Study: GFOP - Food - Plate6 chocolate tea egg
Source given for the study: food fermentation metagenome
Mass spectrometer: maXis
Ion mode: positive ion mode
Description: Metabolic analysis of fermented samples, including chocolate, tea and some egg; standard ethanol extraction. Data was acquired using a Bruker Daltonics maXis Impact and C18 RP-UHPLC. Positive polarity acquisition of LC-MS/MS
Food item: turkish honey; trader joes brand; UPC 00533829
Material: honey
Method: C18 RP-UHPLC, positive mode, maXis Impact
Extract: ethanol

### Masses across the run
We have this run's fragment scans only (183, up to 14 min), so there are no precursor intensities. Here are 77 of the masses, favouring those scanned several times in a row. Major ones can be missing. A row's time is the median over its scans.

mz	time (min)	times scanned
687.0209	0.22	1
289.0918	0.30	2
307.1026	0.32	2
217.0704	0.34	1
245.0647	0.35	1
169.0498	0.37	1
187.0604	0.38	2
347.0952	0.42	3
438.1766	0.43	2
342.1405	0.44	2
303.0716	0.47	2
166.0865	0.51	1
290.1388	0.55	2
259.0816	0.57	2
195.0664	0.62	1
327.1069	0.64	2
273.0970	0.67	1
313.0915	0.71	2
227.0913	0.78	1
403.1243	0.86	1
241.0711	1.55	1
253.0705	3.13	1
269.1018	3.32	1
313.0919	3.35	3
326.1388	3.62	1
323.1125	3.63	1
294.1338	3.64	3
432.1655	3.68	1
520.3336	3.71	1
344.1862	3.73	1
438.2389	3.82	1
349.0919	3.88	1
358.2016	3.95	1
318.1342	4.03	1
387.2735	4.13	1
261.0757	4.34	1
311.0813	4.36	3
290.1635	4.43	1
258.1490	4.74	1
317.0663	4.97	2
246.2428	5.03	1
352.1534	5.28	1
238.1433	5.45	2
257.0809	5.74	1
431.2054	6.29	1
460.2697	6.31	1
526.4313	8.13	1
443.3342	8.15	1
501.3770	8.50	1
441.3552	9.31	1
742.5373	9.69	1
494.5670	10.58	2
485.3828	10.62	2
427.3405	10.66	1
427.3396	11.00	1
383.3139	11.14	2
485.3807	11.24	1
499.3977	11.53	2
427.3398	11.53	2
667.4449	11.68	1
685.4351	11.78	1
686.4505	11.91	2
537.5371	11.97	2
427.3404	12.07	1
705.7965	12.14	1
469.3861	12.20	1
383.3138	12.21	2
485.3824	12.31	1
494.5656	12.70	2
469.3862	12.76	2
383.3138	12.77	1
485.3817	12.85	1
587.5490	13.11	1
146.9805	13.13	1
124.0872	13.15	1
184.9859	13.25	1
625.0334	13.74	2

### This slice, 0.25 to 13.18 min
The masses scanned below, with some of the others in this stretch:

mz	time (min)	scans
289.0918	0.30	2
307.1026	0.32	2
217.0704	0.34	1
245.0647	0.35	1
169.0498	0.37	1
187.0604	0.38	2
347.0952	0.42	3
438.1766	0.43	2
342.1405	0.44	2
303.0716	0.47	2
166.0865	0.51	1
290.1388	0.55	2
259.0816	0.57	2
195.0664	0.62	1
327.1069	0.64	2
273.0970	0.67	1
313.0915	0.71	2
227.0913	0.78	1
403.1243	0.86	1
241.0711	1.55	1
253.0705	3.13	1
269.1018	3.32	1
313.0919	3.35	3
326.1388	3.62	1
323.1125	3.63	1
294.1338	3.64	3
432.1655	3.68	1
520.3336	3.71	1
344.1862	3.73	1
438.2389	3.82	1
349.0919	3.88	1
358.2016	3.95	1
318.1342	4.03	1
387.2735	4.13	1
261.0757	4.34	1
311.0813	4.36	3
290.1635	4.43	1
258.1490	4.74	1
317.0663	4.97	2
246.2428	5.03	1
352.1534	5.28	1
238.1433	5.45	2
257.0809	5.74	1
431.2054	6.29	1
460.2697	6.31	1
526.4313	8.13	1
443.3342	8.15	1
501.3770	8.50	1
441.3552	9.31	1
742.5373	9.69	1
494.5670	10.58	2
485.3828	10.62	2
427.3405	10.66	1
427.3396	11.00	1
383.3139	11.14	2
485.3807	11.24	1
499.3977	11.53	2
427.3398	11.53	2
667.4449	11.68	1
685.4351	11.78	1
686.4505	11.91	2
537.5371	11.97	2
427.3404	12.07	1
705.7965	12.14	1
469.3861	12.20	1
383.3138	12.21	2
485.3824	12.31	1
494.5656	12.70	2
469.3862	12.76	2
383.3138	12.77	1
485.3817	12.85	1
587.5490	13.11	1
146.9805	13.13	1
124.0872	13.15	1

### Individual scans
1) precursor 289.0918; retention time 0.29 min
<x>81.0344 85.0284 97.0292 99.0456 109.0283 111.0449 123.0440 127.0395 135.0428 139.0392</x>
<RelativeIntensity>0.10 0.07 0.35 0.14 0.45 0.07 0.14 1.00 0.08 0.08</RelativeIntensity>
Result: Composition C12H17O8+; not identified further. (p = 1.00).
Annotated peaks:
- 81.0344 = C5H5O+
- 85.0284 = C4H5O2+
- 97.0292 = C5H5O2+
- 109.0283 = C6H5O2+
- 111.0449 = C6H7O2+
- 123.0440 = C7H7O2+
- 127.0395 = C6H7O3+
- 139.0392 = C7H7O3+

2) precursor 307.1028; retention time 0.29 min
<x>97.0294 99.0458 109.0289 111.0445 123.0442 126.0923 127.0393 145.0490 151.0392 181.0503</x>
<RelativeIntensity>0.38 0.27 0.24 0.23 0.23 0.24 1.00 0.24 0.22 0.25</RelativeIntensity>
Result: Composition C12H19O9+; not identified further. (p = 0.98).
Annotated peaks:
- 97.0294 = C5H5O2+
- 109.0289 = C6H5O2+
- 111.0445 = C6H7O2+
- 123.0442 = C7H7O2+
- 127.0393 = C6H7O3+
- 145.0490 = C6H9O4+
- 151.0392 = C8H7O3+
- 181.0503 = C9H9O4+

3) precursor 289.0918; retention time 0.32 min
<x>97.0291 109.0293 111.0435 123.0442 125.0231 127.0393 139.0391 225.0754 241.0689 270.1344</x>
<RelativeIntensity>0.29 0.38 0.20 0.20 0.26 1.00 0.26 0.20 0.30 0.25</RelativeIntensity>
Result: Composition C12H17O8+; not identified further. (p = 0.99).
Annotated peaks:
- 97.0291 = C5H5O2+
- 109.0293 = C6H5O2+
- 111.0435 = C6H7O2+
- 123.0442 = C7H7O2+
- 125.0231 = C6H5O3+
- 127.0393 = C6H7O3+
- 139.0391 = C7H7O3+
- 225.0754 = C11H13O5+

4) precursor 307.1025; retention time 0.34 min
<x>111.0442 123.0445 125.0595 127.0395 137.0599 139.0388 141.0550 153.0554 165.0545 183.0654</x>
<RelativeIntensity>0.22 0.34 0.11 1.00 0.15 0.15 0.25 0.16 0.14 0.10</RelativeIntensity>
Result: Tentative composition C12H19O9+. (p = 0.54).
Annotated peaks:
- 111.0442 = C6H7O2+
- 123.0445 = C7H7O2+
- 125.0595 = C7H9O2+
- 127.0395 = C6H7O3+
- 137.0599 = C8H9O2+
- 139.0388 = C7H7O3+
- 141.0550 = C7H9O3+
- 153.0554 = C8H9O3+
- 165.0545 = C9H9O3+
- 183.0654 = C9H11O4+

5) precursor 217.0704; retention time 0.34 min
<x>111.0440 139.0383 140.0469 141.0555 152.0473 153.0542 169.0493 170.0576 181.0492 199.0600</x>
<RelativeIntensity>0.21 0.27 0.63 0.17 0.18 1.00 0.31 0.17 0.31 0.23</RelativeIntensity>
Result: Likely formula C9H12O6 ([M+H]+, ion C9H13O6+). (p = 0.77).
Annotated peaks:
- 111.0440 = C6H7O2+
- 139.0383 = C7H7O3+
- 140.0469 = C7H8O3+•
- 141.0555 = C7H9O3+
- 152.0473 = C8H8O3+•
- 153.0542 = C8H9O3+
- 169.0493 = C8H9O4+
- 170.0576 = C8H10O4+•
- 181.0492 = C9H9O4+
- 199.0600 = C9H11O5+
Possible structures for C9H12O6 [M+H]+ (probability):
- Cc1cc(=O)c(O)c(C(O)C(O)CO)o1 (in silico), p=15%
- not listed, p=85%

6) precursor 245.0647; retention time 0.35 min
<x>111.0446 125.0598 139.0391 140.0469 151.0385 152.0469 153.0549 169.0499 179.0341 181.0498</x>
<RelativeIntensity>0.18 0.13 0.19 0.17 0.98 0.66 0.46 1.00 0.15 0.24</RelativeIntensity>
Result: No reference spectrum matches. No confident formula. Small ions: 169.0499 C8H9O4+, 153.0549 C8H9O3+, 139.0391 C7H7O3+, 125.0598 C7H9O2+, 111.0446 C6H7O2+.

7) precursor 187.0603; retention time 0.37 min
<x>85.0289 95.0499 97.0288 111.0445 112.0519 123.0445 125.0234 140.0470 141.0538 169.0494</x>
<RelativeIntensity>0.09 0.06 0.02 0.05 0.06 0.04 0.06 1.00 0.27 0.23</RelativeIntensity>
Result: Likely formula C8H10O5 ([M+H]+, ion C8H11O5+). (p = 0.98). Likely class: Pyrans.
Annotated peaks:
- 85.0289 = C4H5O2+
- 95.0499 = C6H7O+
- 111.0445 = C6H7O2+
- 125.0234 = C6H5O3+
- 140.0470 = C7H8O3+•
- 141.0538 = C7H9O3+
- 169.0494 = C8H9O4+
Possible structures for C8H10O5 [M+H]+ (probability):
- Cc1cc(=O)c(O)c(C(O)CO)o1 (in silico), p=14%
- Cc1oc(C(O)CO)cc(=O)c1O (in silico), p=5%
- not listed, p=81%

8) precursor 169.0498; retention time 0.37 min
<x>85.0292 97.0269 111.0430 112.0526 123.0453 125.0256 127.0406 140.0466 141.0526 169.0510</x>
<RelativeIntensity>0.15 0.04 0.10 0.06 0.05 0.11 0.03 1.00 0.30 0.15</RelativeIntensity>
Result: Elutes with scan 7, and together they fit one molecule, C8H10O5, as [M+H]+ there and [M+H-H2O]+ here. So this ion is probably C8H9O4+.
Annotated peaks:
- 85.0292 = C4H5O2+
- 140.0466 = C7H8O3+•
- 169.0510 = precursor

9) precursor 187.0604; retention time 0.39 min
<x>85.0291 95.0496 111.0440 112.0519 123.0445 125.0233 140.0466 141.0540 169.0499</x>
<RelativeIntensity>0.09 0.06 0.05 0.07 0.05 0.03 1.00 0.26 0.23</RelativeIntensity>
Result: Likely formula C8H10O5 ([M+H]+, ion C8H11O5+). (p = 0.98). Likely class: Pyrans.
Annotated peaks:
- 85.0291 = C4H5O2+
- 95.0496 = C6H7O+
- 111.0440 = C6H7O2+
- 123.0445 = C7H7O2+
- 140.0466 = C7H8O3+•
- 141.0540 = C7H9O3+
- 169.0499 = C8H9O4+
Possible structures for C8H10O5 [M+H]+ (probability):
- Cc1cc(=O)c(O)c(C(O)CO)o1 (in silico), p=14%
- Cc1oc(C(O)CO)cc(=O)c1O (in silico), p=5%
- not listed, p=81%

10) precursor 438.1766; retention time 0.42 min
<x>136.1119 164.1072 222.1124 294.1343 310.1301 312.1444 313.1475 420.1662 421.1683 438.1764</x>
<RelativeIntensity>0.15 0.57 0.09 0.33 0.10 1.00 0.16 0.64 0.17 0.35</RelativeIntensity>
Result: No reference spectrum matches. No confident formula. Neutral losses: H2O to 420.1662. Small ions: 164.1072 C10H14NO+, 136.1119 C9H14N+.

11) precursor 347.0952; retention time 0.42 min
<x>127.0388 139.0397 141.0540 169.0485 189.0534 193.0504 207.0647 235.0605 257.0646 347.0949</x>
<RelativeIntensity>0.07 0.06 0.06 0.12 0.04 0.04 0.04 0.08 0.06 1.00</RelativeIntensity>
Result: Tentative composition C12H20NaO10+. This scan alone may not settle the call.

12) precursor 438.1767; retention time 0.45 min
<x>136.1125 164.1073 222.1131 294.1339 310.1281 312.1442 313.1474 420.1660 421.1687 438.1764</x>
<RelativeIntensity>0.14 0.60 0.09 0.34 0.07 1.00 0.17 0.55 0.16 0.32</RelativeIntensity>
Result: Best formula C21H27NO9 as [M+H]+; not identified further.
Annotated peaks:
- 136.1125 = C9H14N+
- 164.1073 = C10H14NO+
- 222.1131 = C12H16NO3+
- 294.1339 = C15H20NO5+
- 310.1281 = C15H20NO6+
- 312.1442 = C15H22NO6+
- 420.1660 = C21H26NO8+
- 438.1764 = precursor

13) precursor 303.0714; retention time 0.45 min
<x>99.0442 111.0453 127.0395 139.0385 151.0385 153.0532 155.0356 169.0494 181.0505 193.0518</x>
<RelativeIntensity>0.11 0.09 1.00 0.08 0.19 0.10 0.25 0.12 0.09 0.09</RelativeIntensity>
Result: Likely formula C12H14O9 ([M+H]+, ion C12H15O9+). (p = 0.94).
Annotated peaks:
- 99.0442 = C5H7O2+
- 127.0395 = C6H7O3+
- 139.0385 = C7H7O3+
- 151.0385 = C8H7O3+
- 169.0494 = C8H9O4+
- 181.0505 = C9H9O4+
Possible structures for C12H14O9 [M+H]+ (probability):
- O=C(O)C1OC(Oc2cc(O)cc(O)c2)C(O)C(O)C1O, p=15%
- not listed, p=85%

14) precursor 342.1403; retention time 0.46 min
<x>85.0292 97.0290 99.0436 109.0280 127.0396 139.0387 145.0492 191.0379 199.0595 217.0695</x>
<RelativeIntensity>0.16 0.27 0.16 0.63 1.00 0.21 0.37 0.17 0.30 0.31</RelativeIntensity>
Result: Likely formula C12H20O10 ([M+NH4]+, ion C12H24NO10+). (p = 0.88).
Annotated peaks:
- 85.0292 = C4H5O2+
- 97.0290 = C5H5O2+
- 99.0436 = C5H7O2+
- 109.0280 = C6H5O2+
- 127.0396 = C6H7O3+
- 139.0387 = C7H7O3+
- 145.0492 = C6H9O4+
- 199.0595 = C9H11O5+

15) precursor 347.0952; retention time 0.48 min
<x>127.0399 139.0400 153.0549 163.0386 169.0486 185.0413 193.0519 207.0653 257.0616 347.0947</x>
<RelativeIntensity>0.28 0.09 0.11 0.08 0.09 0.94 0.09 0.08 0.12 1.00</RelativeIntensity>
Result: Elutes with scan 14, and the two masses fit one molecule, C12H20O10, as [M+NH4]+ there and [M+Na]+ here. So this ion is probably C12H20NaO10+.
Annotated peaks:
- 127.0399 = C6H7O3+
- 139.0400 = C7H7O3+
- 153.0549 = C8H9O3+
- 163.0386 = C9H7O3+
- 185.0413 = C6H10NaO5+
- 207.0653 = C11H11O4+
- 347.0947 = precursor

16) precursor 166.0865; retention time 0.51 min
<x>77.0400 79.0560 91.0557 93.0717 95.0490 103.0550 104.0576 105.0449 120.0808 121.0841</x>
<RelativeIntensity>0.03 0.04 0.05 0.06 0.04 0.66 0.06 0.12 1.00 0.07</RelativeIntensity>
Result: Putatively Phenylalanine (C9H11NO2, [M+H]+): NC(Cc1ccccc1)C(=O)O. Class: Carboxylic acids and derivatives.
Annotated peaks:
- 95.0490 = C6H7O+
- 103.0550 = C8H7+
- 120.0808 = C8H10N+ phenylalanine immonium

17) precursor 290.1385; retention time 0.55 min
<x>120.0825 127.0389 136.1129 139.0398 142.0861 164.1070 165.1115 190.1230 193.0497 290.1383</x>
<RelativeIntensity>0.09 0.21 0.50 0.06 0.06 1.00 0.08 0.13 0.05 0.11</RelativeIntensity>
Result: Composition C16H20NO4+; not identified further. (p = 0.95).
Annotated peaks:
- 127.0389 = C6H7O3+
- 136.1129 = C9H14N+
- 139.0398 = C7H7O3+
- 142.0861 = C7H12NO2+
- 164.1070 = C10H14NO+
- 190.1230 = C12H16NO+
- 193.0497 = C10H9O4+
- 290.1383 = precursor

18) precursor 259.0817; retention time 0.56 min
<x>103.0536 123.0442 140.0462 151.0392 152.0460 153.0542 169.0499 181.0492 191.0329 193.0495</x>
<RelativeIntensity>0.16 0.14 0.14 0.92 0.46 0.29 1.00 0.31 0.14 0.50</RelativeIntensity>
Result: Likely formula C11H14O7 ([M+H]+, ion C11H15O7+). (p = 0.92).
Annotated peaks:
- 103.0536 = C8H7+
- 123.0442 = C7H7O2+
- 140.0462 = C7H8O3+•
- 151.0392 = C8H7O3+
- 152.0460 = C8H8O3+•
- 153.0542 = C8H9O3+
- 169.0499 = C8H9O4+
- 181.0492 = C9H9O4+
- 193.0495 = C10H9O4+

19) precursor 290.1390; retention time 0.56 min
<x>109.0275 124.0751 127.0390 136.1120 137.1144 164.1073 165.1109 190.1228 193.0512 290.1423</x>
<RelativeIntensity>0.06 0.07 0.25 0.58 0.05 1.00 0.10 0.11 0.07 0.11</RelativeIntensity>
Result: Composition C16H20NO4+; not identified further. (p = 0.95).
Annotated peaks:
- 109.0275 = C6H5O2+
- 124.0751 = C7H10NO+
- 127.0390 = C6H7O3+
- 136.1120 = C9H14N+
- 164.1073 = C10H14NO+
- 190.1228 = C12H16NO+
- 290.1423 = precursor

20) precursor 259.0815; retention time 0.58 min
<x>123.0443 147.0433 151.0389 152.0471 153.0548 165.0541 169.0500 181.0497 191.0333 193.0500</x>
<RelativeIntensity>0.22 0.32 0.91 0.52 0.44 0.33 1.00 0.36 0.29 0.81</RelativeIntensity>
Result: Likely formula C11H14O7 ([M+H]+, ion C11H15O7+). (p = 0.92).
Annotated peaks:
- 123.0443 = C7H7O2+
- 147.0433 = C9H7O2+
- 151.0389 = C8H7O3+
- 152.0471 = C8H8O3+•
- 153.0548 = C8H9O3+
- 165.0541 = C9H9O3+
- 169.0500 = C8H9O4+
- 181.0497 = C9H9O4+
- 191.0333 = C10H7O4+
- 193.0500 = C10H9O4+

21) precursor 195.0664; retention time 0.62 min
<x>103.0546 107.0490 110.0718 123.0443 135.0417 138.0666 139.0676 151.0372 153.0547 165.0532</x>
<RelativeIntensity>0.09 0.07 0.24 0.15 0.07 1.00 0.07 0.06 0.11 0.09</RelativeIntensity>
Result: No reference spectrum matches. No confident formula. Neutral losses: C2H2O to 153.0547. Small ions: 153.0547 C8H9O3+, 123.0443 C7H7O2+, 107.0490 C7H7O+, 103.0546 C8H7+.

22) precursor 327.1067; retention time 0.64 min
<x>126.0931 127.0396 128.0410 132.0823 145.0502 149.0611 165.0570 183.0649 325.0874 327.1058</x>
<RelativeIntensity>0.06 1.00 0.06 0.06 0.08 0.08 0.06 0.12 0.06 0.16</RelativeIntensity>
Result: Composition C15H19O8+; not identified further. This scan alone may not settle the call. (p = 0.97).
Annotated peaks:
- 127.0396 = C6H7O3+
- 145.0502 = C6H9O4+
- 183.0649 = C9H11O4+
- 327.1058 = precursor

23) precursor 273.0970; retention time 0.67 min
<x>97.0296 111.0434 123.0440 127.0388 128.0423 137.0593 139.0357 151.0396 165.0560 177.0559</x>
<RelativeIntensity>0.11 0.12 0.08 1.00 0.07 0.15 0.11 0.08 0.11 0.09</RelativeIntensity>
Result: Likely formula C12H16O7 ([M+H]+, ion C12H17O7+). (p = 0.82).
Annotated peaks:
- 111.0434 = C6H7O2+
- 123.0440 = C7H7O2+
- 127.0388 = C6H7O3+
- 137.0593 = C8H9O2+
- 151.0396 = C8H7O3+
Possible structures for C12H16O7 [M+H]+ (probability):
- Arbutin, OCC1OC(Oc2ccc(O)cc2)C(O)C(O)C1O, p=9%
- Cc1occc(=O)c1OC1OC(C)C(O)C(O)C1O, p=3%
- not listed, p=88%

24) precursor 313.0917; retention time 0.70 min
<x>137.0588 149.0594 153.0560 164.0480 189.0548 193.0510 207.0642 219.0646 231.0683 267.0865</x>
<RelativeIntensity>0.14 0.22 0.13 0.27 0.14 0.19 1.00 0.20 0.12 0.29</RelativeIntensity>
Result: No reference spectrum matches. No confident formula. Neutral losses: CH2O2 to 267.0865, C6H8O6 to 137.0588.

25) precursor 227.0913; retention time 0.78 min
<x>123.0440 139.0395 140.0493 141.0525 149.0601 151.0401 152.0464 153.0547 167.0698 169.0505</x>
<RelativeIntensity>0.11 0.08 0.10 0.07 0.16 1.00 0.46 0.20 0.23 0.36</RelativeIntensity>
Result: Tentative composition C11H15O5+. (p = 0.70).
Annotated peaks:
- 123.0440 = C7H7O2+
- 139.0395 = C7H7O3+
- 149.0601 = C9H9O2+
- 153.0547 = C8H9O3+
- 167.0698 = C9H11O3+
- 169.0505 = C8H9O4+

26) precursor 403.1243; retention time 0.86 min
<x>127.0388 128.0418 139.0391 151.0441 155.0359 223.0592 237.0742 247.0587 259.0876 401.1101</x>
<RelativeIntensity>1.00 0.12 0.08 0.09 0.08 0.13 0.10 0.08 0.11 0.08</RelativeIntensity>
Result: Tentative composition C17H23O11+. (p = 0.76).
Annotated peaks:
- 127.0388 = C6H7O3+
- 139.0391 = C7H7O3+

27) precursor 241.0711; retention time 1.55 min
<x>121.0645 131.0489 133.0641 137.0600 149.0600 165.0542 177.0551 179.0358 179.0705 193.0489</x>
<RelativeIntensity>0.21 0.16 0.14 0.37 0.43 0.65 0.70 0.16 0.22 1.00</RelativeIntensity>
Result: Likely formula C11H12O6 ([M+H]+, ion C11H13O6+). (p = 0.92).
Annotated peaks:
- 121.0645 = C8H9O+
- 131.0489 = C9H7O+
- 133.0641 = C9H9O+
- 137.0600 = C8H9O2+
- 149.0600 = C9H9O2+
- 165.0542 = C9H9O3+
- 177.0551 = C10H9O3+
- 179.0705 = C10H11O3+
- 193.0489 = C10H9O4+

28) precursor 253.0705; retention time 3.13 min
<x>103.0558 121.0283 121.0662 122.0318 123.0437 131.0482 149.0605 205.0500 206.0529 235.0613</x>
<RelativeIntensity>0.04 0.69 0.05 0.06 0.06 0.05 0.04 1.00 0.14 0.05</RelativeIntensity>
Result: Tentative composition C12H13O6+. (p = 0.51).
Annotated peaks:
- 121.0283 = C7H5O2+
- 123.0437 = C7H7O2+
- 149.0605 = C9H9O2+
- 205.0500 = C11H9O4+

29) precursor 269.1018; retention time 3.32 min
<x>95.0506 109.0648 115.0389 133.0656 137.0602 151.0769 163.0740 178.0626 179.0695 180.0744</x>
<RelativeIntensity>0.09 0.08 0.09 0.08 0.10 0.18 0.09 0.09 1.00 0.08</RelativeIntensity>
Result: Composition C13H17O6+; not identified further. (p = 0.93).
Annotated peaks:
- 109.0648 = C7H9O+
- 115.0389 = C5H7O3+
- 133.0656 = C9H9O+
- 137.0602 = C8H9O2+
- 179.0695 = C10H11O3+

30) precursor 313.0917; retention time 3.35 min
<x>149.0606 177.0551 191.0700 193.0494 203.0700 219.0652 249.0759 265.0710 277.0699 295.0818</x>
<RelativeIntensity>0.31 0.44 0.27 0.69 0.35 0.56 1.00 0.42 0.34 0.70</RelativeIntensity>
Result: Likely formula C14H16O8 ([M+H]+, ion C14H17O8+). (p = 0.99).
Annotated peaks:
- 149.0606 = C9H9O2+
- 177.0551 = C10H9O3+
- 191.0700 = C11H11O3+
- 193.0494 = C10H9O4+
- 203.0700 = C12H11O3+
- 219.0652 = C12H11O4+
- 249.0759 = C13H13O5+
- 265.0710 = C13H13O6+
- 277.0699 = C14H13O6+
- 295.0818 = C14H15O7+

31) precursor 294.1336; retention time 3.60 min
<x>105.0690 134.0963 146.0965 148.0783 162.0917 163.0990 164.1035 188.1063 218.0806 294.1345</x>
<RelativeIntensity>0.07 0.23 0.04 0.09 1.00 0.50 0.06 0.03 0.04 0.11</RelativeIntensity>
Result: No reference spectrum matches. Candidate ion formulas, none certain: C15H20NO5+ 0.92. If right, neutral C15H19NO5, [M+H]+. Under C15H20NO5+: fragments: 218.0806 C12H12NO3+, 162.0917 C10H12NO+, 146.0965 C10H12N+, 134.0963 C9H12N+, 105.0690 C8H9+. Neutral losses: C5H8O4 to 162.0917.

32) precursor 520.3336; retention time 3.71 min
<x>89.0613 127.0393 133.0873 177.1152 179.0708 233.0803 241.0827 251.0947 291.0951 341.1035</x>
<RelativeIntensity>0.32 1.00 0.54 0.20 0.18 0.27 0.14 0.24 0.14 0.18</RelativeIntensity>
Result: Likely undecaethylene glycol, OCCOCCOCCOCCOCCOCCOCCOCCOCCOCCOCCO (C22H46O12, [M+NH4]+).

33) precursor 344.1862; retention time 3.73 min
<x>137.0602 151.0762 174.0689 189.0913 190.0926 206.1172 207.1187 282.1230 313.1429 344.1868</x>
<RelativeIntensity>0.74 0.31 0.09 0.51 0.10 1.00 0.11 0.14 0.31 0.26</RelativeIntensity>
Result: Composition C20H26NO4+; not identified further. (p = 1.00). Likely class: Isoquinolines and derivatives.
Annotated peaks:
- 137.0602 = C8H9O2+
- 151.0762 = C9H11O2+
- 189.0913 = C12H13O2+
- 206.1172 = C12H16NO2+
- 313.1429 = C19H21O4+
- 344.1868 = precursor

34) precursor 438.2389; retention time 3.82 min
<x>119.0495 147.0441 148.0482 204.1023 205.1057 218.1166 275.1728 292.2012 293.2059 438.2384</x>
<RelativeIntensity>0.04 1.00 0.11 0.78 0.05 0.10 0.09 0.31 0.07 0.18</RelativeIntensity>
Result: Putatively Dicoumaroyl Spermidine (C25H31N3O4, [M+H]+): c1(C=CC(=O)NCCCNCCCCNC(=O)C=Cc2ccc(O)cc2)ccc(O)cc1. Compound class: Benzenoids / Benzene and substituted derivatives.
Annotated peaks:
- 119.0495 = C8H7O+
- 147.0441 = C9H7O2+ coumaroyl acylium
- 204.1023 = C12H14NO2+
- 292.2012 = C16H26N3O2+
- 438.2384 = precursor

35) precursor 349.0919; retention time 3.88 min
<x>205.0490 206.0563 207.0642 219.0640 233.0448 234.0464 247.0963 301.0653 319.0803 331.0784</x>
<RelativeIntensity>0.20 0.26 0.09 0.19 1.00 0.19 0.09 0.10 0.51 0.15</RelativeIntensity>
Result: Tentative composition C17H17O8+. (p = 0.70).
Annotated peaks:
- 205.0490 = C11H9O4+
- 233.0448 = C12H9O5+
- 247.0963 = C14H15O4+
- 319.0803 = C16H15O7+

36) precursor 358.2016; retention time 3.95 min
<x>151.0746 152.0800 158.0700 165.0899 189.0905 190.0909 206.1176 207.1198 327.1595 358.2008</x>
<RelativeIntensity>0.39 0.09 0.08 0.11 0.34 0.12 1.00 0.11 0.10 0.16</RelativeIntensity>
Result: C21H27NO4, seen as [M+H]+. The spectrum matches Laudanosine, COc1cc2c(cc1OC)C(Cc1ccc(OC)c(OC)c1)N(C)CC2 (MSI level 2). Belongs to Organoheterocyclic compounds / Isoquinolines and derivatives.
Annotated peaks:
- 151.0746 = C9H11O2+
- 189.0905 = C12H13O2+
- 206.1176 = C12H16NO2+
- 327.1595 = C20H23O4+
- 358.2008 = precursor

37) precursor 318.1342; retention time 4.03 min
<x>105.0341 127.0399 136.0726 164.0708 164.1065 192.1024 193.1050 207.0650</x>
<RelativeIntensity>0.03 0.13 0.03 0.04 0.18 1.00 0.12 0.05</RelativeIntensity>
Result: Likely formula C17H19NO5 ([M+H]+, ion C17H20NO5+). (p = 0.98).
Annotated peaks:
- 127.0399 = C6H7O3+
- 164.1065 = C10H14NO+
- 192.1024 = C11H14NO2+
- 207.0650 = C11H11O4+

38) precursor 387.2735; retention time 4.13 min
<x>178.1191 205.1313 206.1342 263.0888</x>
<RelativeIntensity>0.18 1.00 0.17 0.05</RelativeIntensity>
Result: Composition C20H36N4NaO2+; not identified further. (p = 0.98).
Annotated peaks:
- 205.1313 = C10H18N2NaO+

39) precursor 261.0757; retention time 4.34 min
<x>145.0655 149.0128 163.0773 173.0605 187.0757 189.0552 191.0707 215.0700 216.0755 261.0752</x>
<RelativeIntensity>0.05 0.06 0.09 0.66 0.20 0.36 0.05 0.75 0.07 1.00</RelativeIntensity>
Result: Tentative composition C14H13O5+. This spectrum alone may not be enough to confirm it. (p = 0.71).
Annotated peaks:
- 145.0655 = C10H9O+
- 173.0605 = C11H9O2+
- 187.0757 = C12H11O2+
- 189.0552 = C11H9O3+
- 191.0707 = C11H11O3+
- 215.0700 = C13H11O3+
- 261.0752 = precursor
Possible structures for C14H12O5 [M+H]+ (probability):
- Gibellulin B, Cc1cc(O)c2c(c1)Oc1c(O)c(O)cc(C)c1O2, p=6%
- Gibellulin A, Cc1cc(O)c2c(c1)Oc1c(C)cc(O)c(O)c1O2, p=4%
- 4,8-dimethyldibenzo-p-dioxin-1,2,7-triol, Cc1cc2c(cc1O)Oc1c(C)cc(O)c(O)c1O2, p=3%
- 2,6,7-trihydroxy-9-methyl-2,9-dihydroxanthen-3-one, CC1C2=CC(O)C(=O)C=C2Oc2cc(O)c(O)cc21, p=3%
- CC1=C(c2c(O)cc(C)cc2O)C(O)=CC(=O)C1=O, p=3%
- not listed, p=81%

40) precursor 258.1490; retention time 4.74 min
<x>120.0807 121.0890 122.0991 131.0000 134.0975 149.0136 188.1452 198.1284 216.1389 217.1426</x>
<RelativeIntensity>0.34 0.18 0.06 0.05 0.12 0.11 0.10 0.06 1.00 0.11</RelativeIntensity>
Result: Composition C16H20NO2+; not identified further. (p = 0.98).
Annotated peaks:
- 120.0807 = C8H10N+
- 121.0890 = C8H11N+•
- 198.1284 = C14H16N+
- 216.1389 = C14H18NO+

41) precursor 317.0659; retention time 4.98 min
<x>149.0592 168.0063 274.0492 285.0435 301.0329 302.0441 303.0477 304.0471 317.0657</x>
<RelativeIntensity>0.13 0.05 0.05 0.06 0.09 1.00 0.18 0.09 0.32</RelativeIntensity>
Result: Composition C16H13O7+; not identified further. This scan alone may not settle the call.

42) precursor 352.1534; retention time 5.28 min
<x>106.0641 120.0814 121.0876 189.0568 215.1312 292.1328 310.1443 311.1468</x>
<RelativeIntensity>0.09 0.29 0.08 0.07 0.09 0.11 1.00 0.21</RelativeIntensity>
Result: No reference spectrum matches. Candidate ion formulas, none certain: C21H22NO4+ 0.35. Neutral losses: C2H4O2 to 292.1328. Small ions: 120.0814 C8H10N+. Possible markers: 120.0814 (phenylalanine immonium).

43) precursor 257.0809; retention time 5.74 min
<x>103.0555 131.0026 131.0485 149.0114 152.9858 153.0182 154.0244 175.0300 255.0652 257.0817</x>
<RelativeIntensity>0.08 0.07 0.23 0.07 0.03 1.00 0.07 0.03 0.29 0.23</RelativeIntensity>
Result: [M+H]+ of C15H12O4; best candidate, uncertain: Pinocembrin, O=C1CC(c2ccccc2)Oc2cc(O)cc(O)c21. (p = 0.56).
Annotated peaks:
- 131.0485 = C9H7O+
- 153.0182 = C7H5O4+
- 257.0817 = precursor
Possible structures for C15H12O4 [M+H]+ (probability):
- Pinocembrin, O=C1CC(c2ccccc2)Oc2cc(O)cc(O)c21, p=56%
- Pinocembrin chalcone, O=C(C=Cc1ccccc1)c1c(O)cc(O)cc1O, p=14%
- not listed, p=30%

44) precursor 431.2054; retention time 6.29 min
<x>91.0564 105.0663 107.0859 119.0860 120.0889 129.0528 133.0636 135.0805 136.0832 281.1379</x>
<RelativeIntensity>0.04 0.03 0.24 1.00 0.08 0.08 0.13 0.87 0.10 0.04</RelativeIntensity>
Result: Tentative composition C24H31O7+. (p = 0.58).
Annotated peaks:
- 107.0859 = C8H11+
- 119.0860 = C9H11+
- 135.0805 = C9H11O+

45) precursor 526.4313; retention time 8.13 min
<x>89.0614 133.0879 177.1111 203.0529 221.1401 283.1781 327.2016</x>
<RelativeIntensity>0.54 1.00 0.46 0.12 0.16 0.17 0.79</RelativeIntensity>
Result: Composition C27H60NO8+; not identified further. (p = 0.99). Likely class: Organooxygen compounds.
Annotated peaks:
- 327.2016 = C14H31O8+

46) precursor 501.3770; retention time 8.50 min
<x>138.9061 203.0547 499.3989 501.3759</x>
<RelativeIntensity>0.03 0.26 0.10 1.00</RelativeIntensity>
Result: Tentative composition C26H54NaO7+. This ion alone may not settle the call.

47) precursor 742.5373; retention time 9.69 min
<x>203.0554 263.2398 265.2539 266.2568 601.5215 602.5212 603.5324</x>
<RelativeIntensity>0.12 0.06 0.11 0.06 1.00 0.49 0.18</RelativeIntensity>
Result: Fragments are those of a phosphatidylethanolamine. Mass fits PE 36:3, C41H76NO8P, as [M+H]+.
Annotated peaks:
- 601.5215 = C39H69O4+

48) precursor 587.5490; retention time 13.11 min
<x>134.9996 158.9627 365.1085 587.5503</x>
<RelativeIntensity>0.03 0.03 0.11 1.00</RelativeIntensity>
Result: Composition C36H72N2NaO2+; not identified further. This ion alone may not settle the call.

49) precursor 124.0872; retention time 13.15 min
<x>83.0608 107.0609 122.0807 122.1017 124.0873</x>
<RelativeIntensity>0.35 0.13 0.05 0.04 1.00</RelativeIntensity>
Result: Composition C6H10N3+; not identified further. (p = 1.00).
Annotated peaks:
- 83.0608 = C4H7N2+
- 107.0609 = C6H7N2+

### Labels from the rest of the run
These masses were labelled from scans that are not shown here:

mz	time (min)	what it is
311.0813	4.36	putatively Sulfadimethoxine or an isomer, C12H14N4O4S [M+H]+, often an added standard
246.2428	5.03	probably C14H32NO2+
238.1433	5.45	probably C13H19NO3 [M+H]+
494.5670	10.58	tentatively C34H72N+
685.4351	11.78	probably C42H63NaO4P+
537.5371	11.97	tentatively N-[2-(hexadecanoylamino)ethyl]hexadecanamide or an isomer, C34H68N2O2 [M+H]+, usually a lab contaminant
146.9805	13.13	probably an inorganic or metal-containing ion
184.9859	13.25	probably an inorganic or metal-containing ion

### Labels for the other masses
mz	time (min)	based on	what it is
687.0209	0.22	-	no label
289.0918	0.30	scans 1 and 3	C12H17O8+
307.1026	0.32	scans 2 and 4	C12H19O9+
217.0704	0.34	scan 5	probably C9H12O6 [M+H]+
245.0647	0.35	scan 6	no label
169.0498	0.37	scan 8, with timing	probably [M+H-H2O]+ of the molecule that gives 187.0604 (C8H10O5)
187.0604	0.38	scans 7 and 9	probably C8H10O5 [M+H]+
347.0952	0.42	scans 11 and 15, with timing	probably [M+Na]+ of the molecule that gives 342.1405 (C12H20O10)
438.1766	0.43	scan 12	probably C21H27NO9 [M+H]+
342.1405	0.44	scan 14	probably C12H20O10 [M+NH4]+
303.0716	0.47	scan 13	probably C12H14O9 [M+H]+
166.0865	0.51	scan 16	putatively Phenylalanine, C9H11NO2 [M+H]+
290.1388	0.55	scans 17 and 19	C16H20NO4+
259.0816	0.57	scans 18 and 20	probably C11H14O7 [M+H]+
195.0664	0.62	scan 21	no label
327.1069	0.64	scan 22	probably C15H19O8+
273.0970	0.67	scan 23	probably C12H16O7 [M+H]+
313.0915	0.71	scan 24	no label
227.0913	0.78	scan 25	tentatively C11H15O5+
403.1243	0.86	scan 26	tentatively C17H23O11+
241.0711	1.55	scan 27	probably C11H12O6 [M+H]+
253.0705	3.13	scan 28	tentatively C12H13O6+
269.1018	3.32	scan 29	C13H17O6+
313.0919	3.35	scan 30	probably C14H16O8 [M+H]+
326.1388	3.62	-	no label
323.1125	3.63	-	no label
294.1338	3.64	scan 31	no label
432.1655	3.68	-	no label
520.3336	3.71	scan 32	likely undecaethylene glycol, C22H46O12 [M+NH4]+, usually a lab contaminant
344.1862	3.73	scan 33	C20H26NO4+
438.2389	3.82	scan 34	putatively Dicoumaroyl Spermidine, C25H31N3O4 [M+H]+
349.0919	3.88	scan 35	tentatively C17H17O8+
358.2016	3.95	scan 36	putatively Laudanosine, C21H27NO4 [M+H]+
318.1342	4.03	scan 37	probably C17H19NO5 [M+H]+
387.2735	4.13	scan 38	C20H36N4NaO2+
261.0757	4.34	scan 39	tentatively C14H13O5+
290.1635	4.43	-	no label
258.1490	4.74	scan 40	C16H20NO2+
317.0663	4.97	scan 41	probably C16H13O7+
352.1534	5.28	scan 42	no label
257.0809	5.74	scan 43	tentatively Pinocembrin, C15H12O4 [M+H]+
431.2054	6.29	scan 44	tentatively C24H31O7+
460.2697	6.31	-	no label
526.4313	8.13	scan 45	C27H60NO8+
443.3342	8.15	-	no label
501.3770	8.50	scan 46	tentatively C26H54NaO7+
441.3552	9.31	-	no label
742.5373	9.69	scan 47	PE 36:3, C41H76NO8P [M+H]+
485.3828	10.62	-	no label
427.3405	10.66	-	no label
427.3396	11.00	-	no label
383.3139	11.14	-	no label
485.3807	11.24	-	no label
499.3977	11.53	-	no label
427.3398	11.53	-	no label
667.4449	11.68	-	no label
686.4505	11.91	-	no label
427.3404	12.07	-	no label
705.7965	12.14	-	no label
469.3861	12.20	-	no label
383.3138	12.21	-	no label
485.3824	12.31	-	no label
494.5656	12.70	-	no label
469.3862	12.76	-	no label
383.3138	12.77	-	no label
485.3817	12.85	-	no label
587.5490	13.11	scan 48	probably C36H72N2NaO2+
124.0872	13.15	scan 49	C6H10N3+
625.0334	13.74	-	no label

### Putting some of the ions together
- At 0.38 min, 2 masses probably come from one molecule, C8H10O5: 187.0604 [M+H]+ and 169.0498 [M+H-H2O]+.
- At 0.44 min, 2 masses probably come from one molecule, C12H20O10: 342.1405 [M+NH4]+ and 347.0952 [M+Na]+.